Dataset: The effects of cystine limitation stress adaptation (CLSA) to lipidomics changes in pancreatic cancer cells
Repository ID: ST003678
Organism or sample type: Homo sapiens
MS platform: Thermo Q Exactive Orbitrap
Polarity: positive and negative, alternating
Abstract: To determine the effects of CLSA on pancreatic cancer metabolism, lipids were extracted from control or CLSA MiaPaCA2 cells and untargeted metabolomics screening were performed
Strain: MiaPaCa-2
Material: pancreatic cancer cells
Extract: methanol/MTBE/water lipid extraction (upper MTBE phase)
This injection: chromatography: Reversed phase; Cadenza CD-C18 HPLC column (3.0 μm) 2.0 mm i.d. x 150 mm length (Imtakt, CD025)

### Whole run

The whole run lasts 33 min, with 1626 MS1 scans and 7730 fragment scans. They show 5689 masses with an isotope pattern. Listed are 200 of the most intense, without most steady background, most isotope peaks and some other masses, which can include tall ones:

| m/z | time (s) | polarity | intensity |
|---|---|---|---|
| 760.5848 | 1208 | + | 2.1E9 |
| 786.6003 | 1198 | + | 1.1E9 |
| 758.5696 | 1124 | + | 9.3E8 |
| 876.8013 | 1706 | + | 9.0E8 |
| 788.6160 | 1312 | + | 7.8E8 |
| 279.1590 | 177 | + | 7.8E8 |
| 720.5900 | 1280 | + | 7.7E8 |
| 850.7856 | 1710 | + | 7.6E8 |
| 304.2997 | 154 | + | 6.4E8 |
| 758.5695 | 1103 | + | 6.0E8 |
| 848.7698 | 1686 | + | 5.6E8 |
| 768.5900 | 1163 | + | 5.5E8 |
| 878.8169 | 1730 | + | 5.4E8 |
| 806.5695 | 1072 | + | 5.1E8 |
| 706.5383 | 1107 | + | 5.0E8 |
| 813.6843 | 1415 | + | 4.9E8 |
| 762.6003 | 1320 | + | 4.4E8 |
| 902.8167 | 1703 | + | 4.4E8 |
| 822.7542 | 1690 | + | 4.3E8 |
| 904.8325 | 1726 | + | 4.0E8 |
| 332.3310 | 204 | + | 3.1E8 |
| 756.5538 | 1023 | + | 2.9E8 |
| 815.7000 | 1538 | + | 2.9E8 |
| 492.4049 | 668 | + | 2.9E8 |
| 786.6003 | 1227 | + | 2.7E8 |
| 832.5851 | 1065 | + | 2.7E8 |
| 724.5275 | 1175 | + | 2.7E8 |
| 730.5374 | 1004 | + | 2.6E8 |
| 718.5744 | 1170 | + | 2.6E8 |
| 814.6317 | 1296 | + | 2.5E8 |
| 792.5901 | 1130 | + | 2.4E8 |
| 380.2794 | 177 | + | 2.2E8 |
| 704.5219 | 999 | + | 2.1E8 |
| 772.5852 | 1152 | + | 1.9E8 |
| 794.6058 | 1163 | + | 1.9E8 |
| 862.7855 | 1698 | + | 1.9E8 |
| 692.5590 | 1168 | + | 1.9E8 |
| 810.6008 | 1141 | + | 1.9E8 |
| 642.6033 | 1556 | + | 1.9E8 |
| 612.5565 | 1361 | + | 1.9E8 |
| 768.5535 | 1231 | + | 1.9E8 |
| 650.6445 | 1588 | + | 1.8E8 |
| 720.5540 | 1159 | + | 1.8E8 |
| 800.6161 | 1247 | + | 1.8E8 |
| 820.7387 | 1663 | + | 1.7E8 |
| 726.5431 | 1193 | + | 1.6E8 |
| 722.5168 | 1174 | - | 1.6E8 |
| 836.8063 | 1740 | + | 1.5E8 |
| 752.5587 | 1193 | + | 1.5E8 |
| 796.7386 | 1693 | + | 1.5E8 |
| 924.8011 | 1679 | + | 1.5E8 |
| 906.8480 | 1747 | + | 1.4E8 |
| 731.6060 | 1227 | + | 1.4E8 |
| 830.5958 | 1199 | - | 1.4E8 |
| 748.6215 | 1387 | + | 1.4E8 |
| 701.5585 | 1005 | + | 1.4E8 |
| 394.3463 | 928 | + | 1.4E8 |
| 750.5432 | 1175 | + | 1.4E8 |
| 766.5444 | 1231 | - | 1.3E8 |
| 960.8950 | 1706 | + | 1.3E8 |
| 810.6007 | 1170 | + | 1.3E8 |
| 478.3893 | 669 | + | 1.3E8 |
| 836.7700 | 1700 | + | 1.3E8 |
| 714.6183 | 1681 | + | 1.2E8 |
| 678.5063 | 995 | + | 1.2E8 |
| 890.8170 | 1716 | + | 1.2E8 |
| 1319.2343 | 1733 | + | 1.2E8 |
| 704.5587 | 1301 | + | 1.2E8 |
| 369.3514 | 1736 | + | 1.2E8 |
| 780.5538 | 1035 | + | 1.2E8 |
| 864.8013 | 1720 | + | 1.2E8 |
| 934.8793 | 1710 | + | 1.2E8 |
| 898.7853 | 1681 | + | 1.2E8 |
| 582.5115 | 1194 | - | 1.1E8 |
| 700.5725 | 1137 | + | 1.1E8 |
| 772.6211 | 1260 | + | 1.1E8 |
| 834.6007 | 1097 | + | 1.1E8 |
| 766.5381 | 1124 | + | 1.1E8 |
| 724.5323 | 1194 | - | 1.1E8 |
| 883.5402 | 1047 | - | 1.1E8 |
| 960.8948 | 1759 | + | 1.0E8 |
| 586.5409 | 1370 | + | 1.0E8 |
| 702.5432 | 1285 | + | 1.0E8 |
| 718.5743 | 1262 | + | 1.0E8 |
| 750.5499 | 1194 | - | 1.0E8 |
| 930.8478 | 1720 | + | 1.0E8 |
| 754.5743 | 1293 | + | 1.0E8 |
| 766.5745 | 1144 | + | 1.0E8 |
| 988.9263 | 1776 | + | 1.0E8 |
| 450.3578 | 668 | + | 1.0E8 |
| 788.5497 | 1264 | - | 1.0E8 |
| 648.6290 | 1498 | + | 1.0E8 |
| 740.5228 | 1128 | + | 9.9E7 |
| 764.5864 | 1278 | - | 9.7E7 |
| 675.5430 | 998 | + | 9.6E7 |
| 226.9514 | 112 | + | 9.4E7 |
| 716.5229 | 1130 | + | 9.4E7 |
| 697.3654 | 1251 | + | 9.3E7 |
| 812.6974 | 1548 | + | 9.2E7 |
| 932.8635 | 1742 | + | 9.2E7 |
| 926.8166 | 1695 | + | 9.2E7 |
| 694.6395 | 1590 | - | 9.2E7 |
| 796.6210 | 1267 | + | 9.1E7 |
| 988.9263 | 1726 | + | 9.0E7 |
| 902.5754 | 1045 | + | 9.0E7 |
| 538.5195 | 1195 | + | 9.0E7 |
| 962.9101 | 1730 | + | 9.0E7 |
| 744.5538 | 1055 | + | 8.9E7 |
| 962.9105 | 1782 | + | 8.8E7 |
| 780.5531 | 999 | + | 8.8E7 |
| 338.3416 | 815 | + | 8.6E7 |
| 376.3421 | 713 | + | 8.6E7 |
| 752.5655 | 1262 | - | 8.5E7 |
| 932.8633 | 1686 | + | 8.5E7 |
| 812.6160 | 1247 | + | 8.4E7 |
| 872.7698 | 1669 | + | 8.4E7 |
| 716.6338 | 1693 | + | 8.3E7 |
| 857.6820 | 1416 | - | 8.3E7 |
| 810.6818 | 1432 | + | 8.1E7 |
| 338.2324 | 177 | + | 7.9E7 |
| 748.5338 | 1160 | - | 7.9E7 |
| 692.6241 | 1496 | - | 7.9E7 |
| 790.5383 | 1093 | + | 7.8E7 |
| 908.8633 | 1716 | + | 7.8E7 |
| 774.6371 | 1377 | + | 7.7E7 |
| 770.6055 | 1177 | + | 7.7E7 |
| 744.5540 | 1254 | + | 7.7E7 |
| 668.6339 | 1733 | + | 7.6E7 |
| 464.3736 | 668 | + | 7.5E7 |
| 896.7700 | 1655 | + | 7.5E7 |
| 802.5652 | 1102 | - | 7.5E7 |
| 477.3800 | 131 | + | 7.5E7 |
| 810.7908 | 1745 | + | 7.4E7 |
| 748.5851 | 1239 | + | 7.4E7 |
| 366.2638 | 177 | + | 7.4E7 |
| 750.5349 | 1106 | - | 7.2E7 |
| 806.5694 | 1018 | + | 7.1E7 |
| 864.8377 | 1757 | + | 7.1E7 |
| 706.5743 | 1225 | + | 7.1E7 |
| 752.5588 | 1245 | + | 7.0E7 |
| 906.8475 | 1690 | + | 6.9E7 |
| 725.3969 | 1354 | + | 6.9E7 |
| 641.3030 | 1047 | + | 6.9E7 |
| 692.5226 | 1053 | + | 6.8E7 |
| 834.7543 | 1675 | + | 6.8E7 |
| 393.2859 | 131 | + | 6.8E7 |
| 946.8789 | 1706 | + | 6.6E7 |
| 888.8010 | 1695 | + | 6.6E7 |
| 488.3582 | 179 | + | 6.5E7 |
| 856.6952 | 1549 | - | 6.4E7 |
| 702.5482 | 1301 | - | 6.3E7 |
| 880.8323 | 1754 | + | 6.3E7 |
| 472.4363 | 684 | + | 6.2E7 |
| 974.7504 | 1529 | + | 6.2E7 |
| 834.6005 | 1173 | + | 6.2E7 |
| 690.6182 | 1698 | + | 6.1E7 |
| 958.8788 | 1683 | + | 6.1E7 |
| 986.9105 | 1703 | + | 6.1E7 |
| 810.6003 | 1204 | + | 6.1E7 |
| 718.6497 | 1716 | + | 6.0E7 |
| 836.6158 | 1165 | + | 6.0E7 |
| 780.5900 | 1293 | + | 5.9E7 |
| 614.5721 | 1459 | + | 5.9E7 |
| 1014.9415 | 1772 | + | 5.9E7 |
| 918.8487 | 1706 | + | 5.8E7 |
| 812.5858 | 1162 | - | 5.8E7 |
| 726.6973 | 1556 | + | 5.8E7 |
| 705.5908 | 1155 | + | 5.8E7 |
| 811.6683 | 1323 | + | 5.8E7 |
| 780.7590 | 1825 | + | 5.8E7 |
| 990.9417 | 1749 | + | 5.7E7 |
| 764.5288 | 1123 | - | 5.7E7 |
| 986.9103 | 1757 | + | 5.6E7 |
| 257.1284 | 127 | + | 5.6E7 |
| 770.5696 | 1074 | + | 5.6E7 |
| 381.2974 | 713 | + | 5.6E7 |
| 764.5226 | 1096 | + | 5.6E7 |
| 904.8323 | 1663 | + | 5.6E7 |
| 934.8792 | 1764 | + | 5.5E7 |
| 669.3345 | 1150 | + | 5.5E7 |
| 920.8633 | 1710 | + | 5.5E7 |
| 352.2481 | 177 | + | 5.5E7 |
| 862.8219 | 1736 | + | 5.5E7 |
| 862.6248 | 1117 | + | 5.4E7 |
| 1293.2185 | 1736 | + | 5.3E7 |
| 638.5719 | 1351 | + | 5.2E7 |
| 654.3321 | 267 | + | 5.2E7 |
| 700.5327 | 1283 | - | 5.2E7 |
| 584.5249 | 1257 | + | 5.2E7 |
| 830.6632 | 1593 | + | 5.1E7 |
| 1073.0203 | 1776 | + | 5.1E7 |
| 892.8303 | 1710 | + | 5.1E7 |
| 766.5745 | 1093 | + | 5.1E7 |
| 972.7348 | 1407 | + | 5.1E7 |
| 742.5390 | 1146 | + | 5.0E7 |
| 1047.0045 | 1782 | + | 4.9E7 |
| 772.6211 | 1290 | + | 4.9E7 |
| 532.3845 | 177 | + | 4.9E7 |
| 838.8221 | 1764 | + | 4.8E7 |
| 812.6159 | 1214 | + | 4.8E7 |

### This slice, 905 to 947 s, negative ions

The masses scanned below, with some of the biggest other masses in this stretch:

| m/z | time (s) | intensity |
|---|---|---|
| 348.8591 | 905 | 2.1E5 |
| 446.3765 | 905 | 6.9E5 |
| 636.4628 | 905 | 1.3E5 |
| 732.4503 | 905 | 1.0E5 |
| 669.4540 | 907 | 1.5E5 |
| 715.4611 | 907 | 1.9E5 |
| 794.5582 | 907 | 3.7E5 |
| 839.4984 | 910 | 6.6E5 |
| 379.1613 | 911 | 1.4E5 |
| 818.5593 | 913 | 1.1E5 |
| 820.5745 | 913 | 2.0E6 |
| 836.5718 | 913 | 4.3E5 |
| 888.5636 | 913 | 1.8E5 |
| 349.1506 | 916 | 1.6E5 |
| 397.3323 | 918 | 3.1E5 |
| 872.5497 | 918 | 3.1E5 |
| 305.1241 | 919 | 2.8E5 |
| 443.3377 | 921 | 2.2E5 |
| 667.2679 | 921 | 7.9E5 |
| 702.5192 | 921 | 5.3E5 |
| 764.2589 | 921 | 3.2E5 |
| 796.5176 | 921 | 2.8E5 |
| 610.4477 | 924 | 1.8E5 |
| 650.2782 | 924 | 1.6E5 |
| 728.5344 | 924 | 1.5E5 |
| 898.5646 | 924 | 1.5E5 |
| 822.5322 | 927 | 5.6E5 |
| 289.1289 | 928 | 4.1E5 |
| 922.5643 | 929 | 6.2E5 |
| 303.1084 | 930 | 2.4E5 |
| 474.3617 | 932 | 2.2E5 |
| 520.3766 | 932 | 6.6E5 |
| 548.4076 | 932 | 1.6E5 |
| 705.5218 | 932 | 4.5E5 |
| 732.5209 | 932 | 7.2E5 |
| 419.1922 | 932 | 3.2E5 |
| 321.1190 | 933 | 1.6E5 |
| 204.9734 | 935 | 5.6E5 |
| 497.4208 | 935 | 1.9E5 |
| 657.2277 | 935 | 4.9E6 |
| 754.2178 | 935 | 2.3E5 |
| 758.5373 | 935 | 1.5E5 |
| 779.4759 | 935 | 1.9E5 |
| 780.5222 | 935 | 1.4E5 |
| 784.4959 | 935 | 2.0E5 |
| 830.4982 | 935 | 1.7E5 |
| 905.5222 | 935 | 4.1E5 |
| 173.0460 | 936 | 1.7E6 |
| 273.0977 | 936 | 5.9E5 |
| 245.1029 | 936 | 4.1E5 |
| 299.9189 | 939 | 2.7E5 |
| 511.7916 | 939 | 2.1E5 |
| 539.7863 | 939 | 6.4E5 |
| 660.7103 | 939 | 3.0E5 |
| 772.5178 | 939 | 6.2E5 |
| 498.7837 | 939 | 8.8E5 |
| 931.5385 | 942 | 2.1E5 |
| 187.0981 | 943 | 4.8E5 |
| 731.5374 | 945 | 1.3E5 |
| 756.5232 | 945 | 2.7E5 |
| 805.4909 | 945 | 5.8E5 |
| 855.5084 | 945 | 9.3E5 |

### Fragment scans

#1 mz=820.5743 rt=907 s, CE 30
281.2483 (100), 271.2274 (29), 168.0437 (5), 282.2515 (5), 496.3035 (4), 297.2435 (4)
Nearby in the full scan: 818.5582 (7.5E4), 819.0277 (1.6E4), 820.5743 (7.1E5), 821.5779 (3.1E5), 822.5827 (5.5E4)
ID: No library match. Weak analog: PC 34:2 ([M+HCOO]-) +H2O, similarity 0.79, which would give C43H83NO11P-. No confident formula.

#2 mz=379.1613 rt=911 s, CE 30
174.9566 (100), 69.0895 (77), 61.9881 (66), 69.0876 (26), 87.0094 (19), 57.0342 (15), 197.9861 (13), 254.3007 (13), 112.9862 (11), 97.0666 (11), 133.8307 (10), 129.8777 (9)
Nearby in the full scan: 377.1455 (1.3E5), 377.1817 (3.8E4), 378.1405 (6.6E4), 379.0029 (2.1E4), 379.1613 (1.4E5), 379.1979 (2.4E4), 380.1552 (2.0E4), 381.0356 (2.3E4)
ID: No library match. No confident formula. By mass alone: 97.0666 C6H9O-, 87.0094 C3H3O3-, 57.0342 C3H5O-.

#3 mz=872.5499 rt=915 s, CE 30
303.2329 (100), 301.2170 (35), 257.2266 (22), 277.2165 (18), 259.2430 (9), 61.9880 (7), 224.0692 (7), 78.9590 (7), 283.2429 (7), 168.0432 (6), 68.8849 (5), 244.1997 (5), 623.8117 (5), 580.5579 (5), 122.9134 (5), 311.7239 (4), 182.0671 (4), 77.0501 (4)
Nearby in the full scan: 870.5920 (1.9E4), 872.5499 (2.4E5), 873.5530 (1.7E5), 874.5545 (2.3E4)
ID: C49H79NO10P-; most likely C48H78NO8P as [M+HCOO]-. No structure assigned. (p = 0.93) Class: Glycerophospholipids.

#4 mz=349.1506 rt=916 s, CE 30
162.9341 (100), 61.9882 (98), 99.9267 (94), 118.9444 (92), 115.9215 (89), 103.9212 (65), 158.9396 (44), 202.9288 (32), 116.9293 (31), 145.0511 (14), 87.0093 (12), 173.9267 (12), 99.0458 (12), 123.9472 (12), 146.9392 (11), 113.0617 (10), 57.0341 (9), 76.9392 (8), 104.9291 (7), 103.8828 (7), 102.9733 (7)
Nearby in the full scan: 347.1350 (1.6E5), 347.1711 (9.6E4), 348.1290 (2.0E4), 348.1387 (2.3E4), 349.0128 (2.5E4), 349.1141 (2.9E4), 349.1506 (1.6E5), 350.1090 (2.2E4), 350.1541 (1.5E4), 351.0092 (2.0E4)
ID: Best ion formula, uncertain: C15H25O9-. This ion alone may not settle the call. Some main peaks are unassigned, so the spectrum may be mixed.

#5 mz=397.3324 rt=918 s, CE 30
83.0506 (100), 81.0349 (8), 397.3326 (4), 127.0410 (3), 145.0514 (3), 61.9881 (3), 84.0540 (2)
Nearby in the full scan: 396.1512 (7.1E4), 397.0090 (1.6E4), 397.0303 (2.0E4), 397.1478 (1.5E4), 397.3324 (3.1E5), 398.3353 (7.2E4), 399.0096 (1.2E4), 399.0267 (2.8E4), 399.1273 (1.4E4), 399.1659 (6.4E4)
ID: C24H45O4-; most likely C24H46O4 as [M-H]-. No structure assigned. (p = 0.97).
Candidates for C24H46O4 [M-H]-, with the chance of each:
- 6-octadecoxy-6-oxohexanoic acid, CCCCCCCCCCCCCCCCCCOC(=O)CCCCC(=O)O (0.07)
- 6-(16-methylheptadecoxy)-6-oxohexanoic acid, CC(C)CCCCCCCCCCCCCCCOC(=O)CCCCC(=O)O (0.06)
- 6-(2-heptylundecoxy)-6-oxohexanoic acid, CCCCCCCCCC(CCCCCCC)COC(=O)CCCCC(=O)O (0.04)
- CC(CCC(COC(=O)CCCCC(=O)O)C(C)CC(C)(C)C)CC(C)(C)C (0.04)
- something else (0.79)

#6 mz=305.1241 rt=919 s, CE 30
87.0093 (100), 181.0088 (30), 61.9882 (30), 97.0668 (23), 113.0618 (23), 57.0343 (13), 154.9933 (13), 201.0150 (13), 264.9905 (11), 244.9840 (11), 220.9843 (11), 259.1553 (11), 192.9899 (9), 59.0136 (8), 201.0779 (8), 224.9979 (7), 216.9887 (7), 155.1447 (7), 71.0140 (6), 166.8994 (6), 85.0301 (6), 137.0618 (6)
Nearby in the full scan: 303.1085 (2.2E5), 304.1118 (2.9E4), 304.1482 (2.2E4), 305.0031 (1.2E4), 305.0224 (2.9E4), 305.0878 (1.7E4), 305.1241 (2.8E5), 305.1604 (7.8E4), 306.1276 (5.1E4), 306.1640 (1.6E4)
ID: Best ion formula, uncertain: C13H21O8-. This ion alone may not settle the call. (p = 0.68)

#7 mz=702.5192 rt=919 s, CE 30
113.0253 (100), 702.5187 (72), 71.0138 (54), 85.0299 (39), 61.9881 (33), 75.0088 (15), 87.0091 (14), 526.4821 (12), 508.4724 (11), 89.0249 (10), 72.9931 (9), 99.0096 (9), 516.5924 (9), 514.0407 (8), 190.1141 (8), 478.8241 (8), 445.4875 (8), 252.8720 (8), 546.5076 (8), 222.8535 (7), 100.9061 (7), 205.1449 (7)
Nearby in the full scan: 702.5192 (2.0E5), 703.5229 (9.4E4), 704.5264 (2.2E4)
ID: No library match. No confident formula. By mass alone: 89.0249 C3H5O3-, 87.0091 C3H3O3-, 85.0299 C4H5O2-, 75.0088 C2H3O3-, 71.0138 C3H3O2-.

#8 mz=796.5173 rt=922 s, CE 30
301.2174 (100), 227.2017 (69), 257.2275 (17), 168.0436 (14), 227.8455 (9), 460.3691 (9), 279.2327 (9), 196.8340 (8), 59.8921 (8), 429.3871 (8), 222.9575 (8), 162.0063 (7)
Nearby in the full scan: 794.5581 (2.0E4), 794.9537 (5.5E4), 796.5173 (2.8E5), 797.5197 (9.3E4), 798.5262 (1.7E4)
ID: C43H75NO10P-; most likely C42H74NO8P as [M+HCOO]-. No structure assigned. (p = 0.94) Class: Glycerophospholipids.

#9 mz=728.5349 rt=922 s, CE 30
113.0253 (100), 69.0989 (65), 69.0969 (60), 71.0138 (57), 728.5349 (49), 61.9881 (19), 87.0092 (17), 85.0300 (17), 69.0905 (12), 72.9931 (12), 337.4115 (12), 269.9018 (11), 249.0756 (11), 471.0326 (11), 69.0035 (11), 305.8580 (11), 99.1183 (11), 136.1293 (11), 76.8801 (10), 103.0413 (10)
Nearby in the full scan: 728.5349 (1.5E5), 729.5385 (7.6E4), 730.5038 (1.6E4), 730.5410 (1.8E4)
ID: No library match. No confident formula. By mass alone: 113.0253 C5H5O3-, 87.0092 C3H3O3-, 85.0300 C4H5O2-, 72.9931 C2HO3-, 71.0138 C3H3O2-.

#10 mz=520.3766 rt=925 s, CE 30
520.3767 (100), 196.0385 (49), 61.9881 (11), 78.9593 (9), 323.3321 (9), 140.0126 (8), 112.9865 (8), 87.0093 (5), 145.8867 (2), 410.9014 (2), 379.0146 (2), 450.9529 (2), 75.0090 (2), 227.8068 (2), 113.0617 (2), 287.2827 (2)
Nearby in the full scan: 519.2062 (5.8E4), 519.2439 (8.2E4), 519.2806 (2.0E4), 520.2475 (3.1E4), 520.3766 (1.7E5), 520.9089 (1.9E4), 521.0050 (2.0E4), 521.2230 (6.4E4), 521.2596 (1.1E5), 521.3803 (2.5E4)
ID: Composition C27H55NO6P-; not identified further. (p = 0.99) Class: Glycerophospholipids.

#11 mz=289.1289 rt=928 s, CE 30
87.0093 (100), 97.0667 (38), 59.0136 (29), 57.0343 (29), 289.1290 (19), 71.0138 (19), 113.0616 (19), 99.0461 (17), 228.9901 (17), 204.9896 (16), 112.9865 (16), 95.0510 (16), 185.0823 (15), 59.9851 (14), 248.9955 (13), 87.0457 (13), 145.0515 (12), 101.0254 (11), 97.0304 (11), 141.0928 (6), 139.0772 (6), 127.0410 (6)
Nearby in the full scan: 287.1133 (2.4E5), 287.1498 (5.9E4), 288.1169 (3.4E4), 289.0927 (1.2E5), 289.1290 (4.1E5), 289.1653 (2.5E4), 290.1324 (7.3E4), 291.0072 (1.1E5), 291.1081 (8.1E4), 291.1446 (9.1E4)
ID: Best ion formula, uncertain: C13H21O7-. (p = 0.72)

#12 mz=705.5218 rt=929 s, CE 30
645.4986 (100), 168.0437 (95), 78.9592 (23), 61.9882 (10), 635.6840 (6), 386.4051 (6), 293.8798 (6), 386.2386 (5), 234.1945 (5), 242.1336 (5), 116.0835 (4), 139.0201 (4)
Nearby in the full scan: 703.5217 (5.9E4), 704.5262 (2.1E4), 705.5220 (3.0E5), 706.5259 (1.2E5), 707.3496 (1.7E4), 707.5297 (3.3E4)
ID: Level 3: SM 31:1;O2 | C36H73N2O6P | [M+HCOO]-.

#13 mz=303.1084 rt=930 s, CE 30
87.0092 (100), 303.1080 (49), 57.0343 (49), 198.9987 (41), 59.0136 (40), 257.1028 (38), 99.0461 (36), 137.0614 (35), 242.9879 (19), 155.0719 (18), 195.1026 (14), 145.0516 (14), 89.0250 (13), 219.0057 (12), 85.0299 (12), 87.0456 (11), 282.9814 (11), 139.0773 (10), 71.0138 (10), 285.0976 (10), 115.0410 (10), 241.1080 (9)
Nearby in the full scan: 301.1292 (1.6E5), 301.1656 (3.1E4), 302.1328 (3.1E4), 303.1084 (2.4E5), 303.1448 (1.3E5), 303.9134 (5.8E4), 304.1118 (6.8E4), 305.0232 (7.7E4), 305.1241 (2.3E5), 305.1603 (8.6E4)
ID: Composition C13H19O8-; not identified further. (p = 0.91)

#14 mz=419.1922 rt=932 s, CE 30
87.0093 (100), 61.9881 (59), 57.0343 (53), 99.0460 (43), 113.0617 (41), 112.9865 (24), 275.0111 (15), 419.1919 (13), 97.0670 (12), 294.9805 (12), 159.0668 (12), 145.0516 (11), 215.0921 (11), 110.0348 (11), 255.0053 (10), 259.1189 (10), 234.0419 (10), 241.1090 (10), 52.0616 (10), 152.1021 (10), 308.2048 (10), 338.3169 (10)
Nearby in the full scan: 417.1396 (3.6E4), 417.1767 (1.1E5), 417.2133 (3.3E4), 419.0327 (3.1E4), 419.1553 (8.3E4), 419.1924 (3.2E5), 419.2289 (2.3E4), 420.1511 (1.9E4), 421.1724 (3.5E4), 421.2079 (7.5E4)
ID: Likely magnesium adduct ion: MgC18H34NO6Cl-. (p = 0.55)

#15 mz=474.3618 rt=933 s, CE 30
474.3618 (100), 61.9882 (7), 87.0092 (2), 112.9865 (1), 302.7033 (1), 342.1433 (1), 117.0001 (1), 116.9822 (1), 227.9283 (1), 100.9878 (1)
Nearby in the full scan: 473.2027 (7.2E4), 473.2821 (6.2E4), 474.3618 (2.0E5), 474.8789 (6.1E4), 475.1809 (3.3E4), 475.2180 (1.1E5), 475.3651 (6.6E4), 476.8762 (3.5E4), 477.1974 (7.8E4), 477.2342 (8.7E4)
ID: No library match. Candidate ion formulas, none certain: C26H52NO4S- 0.39. By mass alone: 87.0092 C3H3O3-.

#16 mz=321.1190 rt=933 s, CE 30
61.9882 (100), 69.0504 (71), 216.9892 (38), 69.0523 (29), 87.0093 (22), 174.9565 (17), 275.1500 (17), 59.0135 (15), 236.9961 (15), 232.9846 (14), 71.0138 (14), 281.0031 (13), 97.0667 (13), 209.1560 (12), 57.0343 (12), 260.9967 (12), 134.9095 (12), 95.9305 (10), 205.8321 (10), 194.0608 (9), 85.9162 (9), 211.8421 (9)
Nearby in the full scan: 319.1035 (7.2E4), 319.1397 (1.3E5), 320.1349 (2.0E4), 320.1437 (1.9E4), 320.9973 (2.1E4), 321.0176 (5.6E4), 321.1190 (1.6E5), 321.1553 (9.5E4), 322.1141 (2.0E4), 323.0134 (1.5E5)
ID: Best ion formula, uncertain: C13H21O9-. This ion alone may not settle the call. Some main peaks are unassigned, so the spectrum may be mixed. The spectrum may be mixed.

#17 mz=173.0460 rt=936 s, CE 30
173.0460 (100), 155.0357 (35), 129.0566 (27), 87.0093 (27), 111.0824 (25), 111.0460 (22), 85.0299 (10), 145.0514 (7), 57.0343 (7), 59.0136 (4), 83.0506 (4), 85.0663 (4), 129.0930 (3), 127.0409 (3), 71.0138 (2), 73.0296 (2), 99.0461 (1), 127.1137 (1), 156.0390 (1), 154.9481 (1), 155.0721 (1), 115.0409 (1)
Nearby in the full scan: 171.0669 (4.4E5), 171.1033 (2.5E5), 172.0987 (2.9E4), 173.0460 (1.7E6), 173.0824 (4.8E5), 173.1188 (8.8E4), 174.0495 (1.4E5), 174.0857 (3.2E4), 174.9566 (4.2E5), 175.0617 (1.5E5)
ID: Composition C7H9O5-; not identified further. (p = 0.91)

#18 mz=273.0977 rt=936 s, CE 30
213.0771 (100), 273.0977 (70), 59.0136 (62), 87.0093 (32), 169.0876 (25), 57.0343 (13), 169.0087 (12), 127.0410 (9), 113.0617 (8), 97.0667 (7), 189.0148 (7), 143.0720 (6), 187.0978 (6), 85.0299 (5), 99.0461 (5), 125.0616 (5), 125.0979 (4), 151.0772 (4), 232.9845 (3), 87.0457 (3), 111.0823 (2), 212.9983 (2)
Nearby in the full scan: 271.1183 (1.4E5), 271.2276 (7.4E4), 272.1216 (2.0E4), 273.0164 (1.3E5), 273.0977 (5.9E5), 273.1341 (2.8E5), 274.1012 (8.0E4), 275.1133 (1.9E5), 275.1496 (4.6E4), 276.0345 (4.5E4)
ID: Composition C12H17O7-; not identified further. (p = 0.99)

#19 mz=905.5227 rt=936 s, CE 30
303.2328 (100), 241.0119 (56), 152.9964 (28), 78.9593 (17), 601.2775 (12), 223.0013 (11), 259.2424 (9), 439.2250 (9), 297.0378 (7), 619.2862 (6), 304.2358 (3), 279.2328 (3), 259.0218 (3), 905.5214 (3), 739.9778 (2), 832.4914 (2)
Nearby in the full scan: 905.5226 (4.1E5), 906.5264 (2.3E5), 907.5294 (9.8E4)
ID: PI 20:4_20:4, C49H79O13P, [M-H]-; phosphatidylinositol by its class-specific fragments. Double-bond positions are not determined.

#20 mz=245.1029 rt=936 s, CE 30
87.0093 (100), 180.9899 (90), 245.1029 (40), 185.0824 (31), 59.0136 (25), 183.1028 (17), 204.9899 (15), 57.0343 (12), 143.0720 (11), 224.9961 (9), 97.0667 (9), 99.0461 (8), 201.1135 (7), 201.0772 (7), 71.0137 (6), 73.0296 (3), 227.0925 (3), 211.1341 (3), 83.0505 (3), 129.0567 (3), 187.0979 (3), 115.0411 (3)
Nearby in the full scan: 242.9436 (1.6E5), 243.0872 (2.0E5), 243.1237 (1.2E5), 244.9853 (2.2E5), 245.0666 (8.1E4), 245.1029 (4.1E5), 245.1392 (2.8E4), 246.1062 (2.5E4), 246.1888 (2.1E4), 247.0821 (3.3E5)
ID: Composition C11H17O6-; not identified further. (p = 1.00)

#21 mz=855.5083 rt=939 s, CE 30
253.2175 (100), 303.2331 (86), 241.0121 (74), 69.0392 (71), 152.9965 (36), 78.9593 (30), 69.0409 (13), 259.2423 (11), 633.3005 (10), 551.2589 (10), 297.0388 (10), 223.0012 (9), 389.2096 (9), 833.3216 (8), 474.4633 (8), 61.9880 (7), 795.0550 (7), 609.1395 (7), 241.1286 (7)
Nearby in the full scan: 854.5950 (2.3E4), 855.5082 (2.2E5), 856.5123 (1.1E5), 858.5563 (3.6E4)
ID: C45H76O13P-; most likely C45H77O13P as [M-H]-. No structure assigned. (p = 0.96) Class: Glycerophospholipids.

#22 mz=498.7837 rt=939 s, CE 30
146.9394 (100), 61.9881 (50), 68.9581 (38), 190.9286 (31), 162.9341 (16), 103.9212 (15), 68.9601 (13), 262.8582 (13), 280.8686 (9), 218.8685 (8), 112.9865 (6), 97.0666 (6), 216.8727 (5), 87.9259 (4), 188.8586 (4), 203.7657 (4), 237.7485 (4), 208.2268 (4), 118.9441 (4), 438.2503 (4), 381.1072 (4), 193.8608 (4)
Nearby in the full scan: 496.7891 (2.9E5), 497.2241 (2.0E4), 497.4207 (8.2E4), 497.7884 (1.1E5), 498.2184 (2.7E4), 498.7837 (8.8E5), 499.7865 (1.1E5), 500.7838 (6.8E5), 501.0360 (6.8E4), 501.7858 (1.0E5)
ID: Likely inorganic or metal-containing ion. (p = 0.65)

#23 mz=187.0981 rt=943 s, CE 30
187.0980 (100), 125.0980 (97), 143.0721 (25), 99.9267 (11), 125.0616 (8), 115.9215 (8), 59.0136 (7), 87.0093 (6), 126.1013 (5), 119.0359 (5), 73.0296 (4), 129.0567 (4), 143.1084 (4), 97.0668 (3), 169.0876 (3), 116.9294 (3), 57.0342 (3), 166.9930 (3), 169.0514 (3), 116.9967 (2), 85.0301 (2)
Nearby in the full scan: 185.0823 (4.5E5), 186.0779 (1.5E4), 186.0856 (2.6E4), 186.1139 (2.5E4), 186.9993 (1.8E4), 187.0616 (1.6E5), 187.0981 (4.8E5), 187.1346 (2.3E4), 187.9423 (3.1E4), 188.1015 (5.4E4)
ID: C9H15O4-; most likely C9H16O4 as [M-H]-. No structure assigned. (p = 0.89).
Candidates for C9H16O4 [M-H]-, with the chance of each:
- Azelaic acid, O=C(O)CCCCCCCC(=O)O (0.17)
- Aspinonene, CC(O)C=CC(O)(CO)C1OC1C (0.04)
- something else (0.79)

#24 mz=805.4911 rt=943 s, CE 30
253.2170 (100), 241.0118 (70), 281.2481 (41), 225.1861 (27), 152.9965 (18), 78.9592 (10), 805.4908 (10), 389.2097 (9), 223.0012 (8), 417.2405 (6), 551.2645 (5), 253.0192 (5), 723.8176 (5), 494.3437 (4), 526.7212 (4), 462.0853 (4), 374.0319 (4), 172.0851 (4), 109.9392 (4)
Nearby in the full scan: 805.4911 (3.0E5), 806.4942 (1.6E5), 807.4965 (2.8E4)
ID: phosphatidylinositol; PI 16:1_16:1; C41H75O13P; [M-H]-.

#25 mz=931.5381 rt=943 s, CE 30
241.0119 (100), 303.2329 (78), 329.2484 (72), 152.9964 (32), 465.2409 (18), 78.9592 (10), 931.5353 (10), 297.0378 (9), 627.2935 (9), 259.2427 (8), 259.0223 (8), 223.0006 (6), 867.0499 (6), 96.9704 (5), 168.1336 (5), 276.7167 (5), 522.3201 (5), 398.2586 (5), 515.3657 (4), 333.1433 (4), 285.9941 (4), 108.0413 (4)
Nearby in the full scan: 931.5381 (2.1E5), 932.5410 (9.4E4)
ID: PI 20:4_22:5, C51H81O13P, [M-H]-; phosphatidylinositol by its class-specific fragments.

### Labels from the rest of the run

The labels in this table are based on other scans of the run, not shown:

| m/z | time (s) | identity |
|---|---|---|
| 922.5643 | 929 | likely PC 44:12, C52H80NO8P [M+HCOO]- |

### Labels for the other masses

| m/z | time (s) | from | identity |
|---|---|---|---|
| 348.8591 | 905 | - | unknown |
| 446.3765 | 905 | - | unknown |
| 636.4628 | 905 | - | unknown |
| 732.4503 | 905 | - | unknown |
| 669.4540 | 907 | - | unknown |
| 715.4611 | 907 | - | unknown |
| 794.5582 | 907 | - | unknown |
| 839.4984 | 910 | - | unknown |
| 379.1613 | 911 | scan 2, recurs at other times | unknown (perhaps background, or a peak's tail) |
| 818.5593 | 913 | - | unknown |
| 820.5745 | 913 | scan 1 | unknown |
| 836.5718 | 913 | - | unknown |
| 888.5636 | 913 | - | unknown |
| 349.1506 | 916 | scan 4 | tentatively C15H25O9- (the spectrum may be mixed) |
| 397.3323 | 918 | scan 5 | probably C24H46O4 [M-H]- |
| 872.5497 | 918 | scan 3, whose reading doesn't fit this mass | unknown |
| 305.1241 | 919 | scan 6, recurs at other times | tentatively C13H21O8- (perhaps background, or a peak's tail) |
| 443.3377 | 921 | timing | probably [M+HCOO]- of the molecule that gives 397.3323 (C24H46O4) |
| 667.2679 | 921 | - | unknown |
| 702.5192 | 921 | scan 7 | unknown |
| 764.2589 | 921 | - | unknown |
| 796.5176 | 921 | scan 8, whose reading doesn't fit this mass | unknown |
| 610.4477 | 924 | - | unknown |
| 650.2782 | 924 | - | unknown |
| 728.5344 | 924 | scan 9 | unknown |
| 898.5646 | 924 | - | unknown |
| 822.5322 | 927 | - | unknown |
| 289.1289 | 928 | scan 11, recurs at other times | tentatively C13H21O7- (perhaps background, or a peak's tail) |
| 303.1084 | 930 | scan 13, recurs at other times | C13H19O8- (perhaps background, or a peak's tail) |
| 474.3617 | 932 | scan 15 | unknown |
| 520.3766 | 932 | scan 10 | C27H55NO6P- |
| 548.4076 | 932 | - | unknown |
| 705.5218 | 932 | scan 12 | SM 31:1;O2, C36H73N2O6P [M+HCOO]- |
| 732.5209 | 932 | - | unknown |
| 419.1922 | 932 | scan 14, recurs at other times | probably a magnesium adduct ion (perhaps background, or a peak's tail) |
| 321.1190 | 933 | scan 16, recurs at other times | tentatively C13H21O9- (the spectrum may be mixed) (perhaps background, or a peak's tail) |
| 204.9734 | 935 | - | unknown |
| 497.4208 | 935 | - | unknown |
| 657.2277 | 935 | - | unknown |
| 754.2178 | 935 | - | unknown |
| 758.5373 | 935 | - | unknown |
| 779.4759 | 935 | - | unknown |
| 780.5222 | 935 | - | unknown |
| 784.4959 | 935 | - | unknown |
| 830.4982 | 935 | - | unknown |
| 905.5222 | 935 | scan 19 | PI 20:4_20:4, C49H79O13P [M-H]- |
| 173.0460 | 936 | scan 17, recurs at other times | C7H9O5- (perhaps background, or a peak's tail) |
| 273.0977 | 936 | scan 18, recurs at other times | C12H17O7- (perhaps background, or a peak's tail) |
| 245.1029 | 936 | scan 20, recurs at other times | C11H17O6- (perhaps background, or a peak's tail) |
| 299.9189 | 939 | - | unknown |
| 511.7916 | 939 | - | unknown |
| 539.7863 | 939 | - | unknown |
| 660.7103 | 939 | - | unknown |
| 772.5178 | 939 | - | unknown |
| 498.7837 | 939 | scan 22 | probably an inorganic or metal-containing ion |
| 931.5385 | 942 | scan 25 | PI 20:4_22:5, C51H81O13P [M-H]- |
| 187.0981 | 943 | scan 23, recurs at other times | probably C9H16O4 [M-H]- (perhaps background, or a peak's tail) |
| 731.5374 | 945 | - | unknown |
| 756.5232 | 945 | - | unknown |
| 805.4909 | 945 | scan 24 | PI 16:1_16:1, C41H75O13P [M-H]- |
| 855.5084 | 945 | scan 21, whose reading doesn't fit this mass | unknown |

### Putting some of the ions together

- At 918 s, 2 masses probably come from one molecule, C24H46O4: 397.3323 [M-H]- and 443.3377 [M+HCOO]-.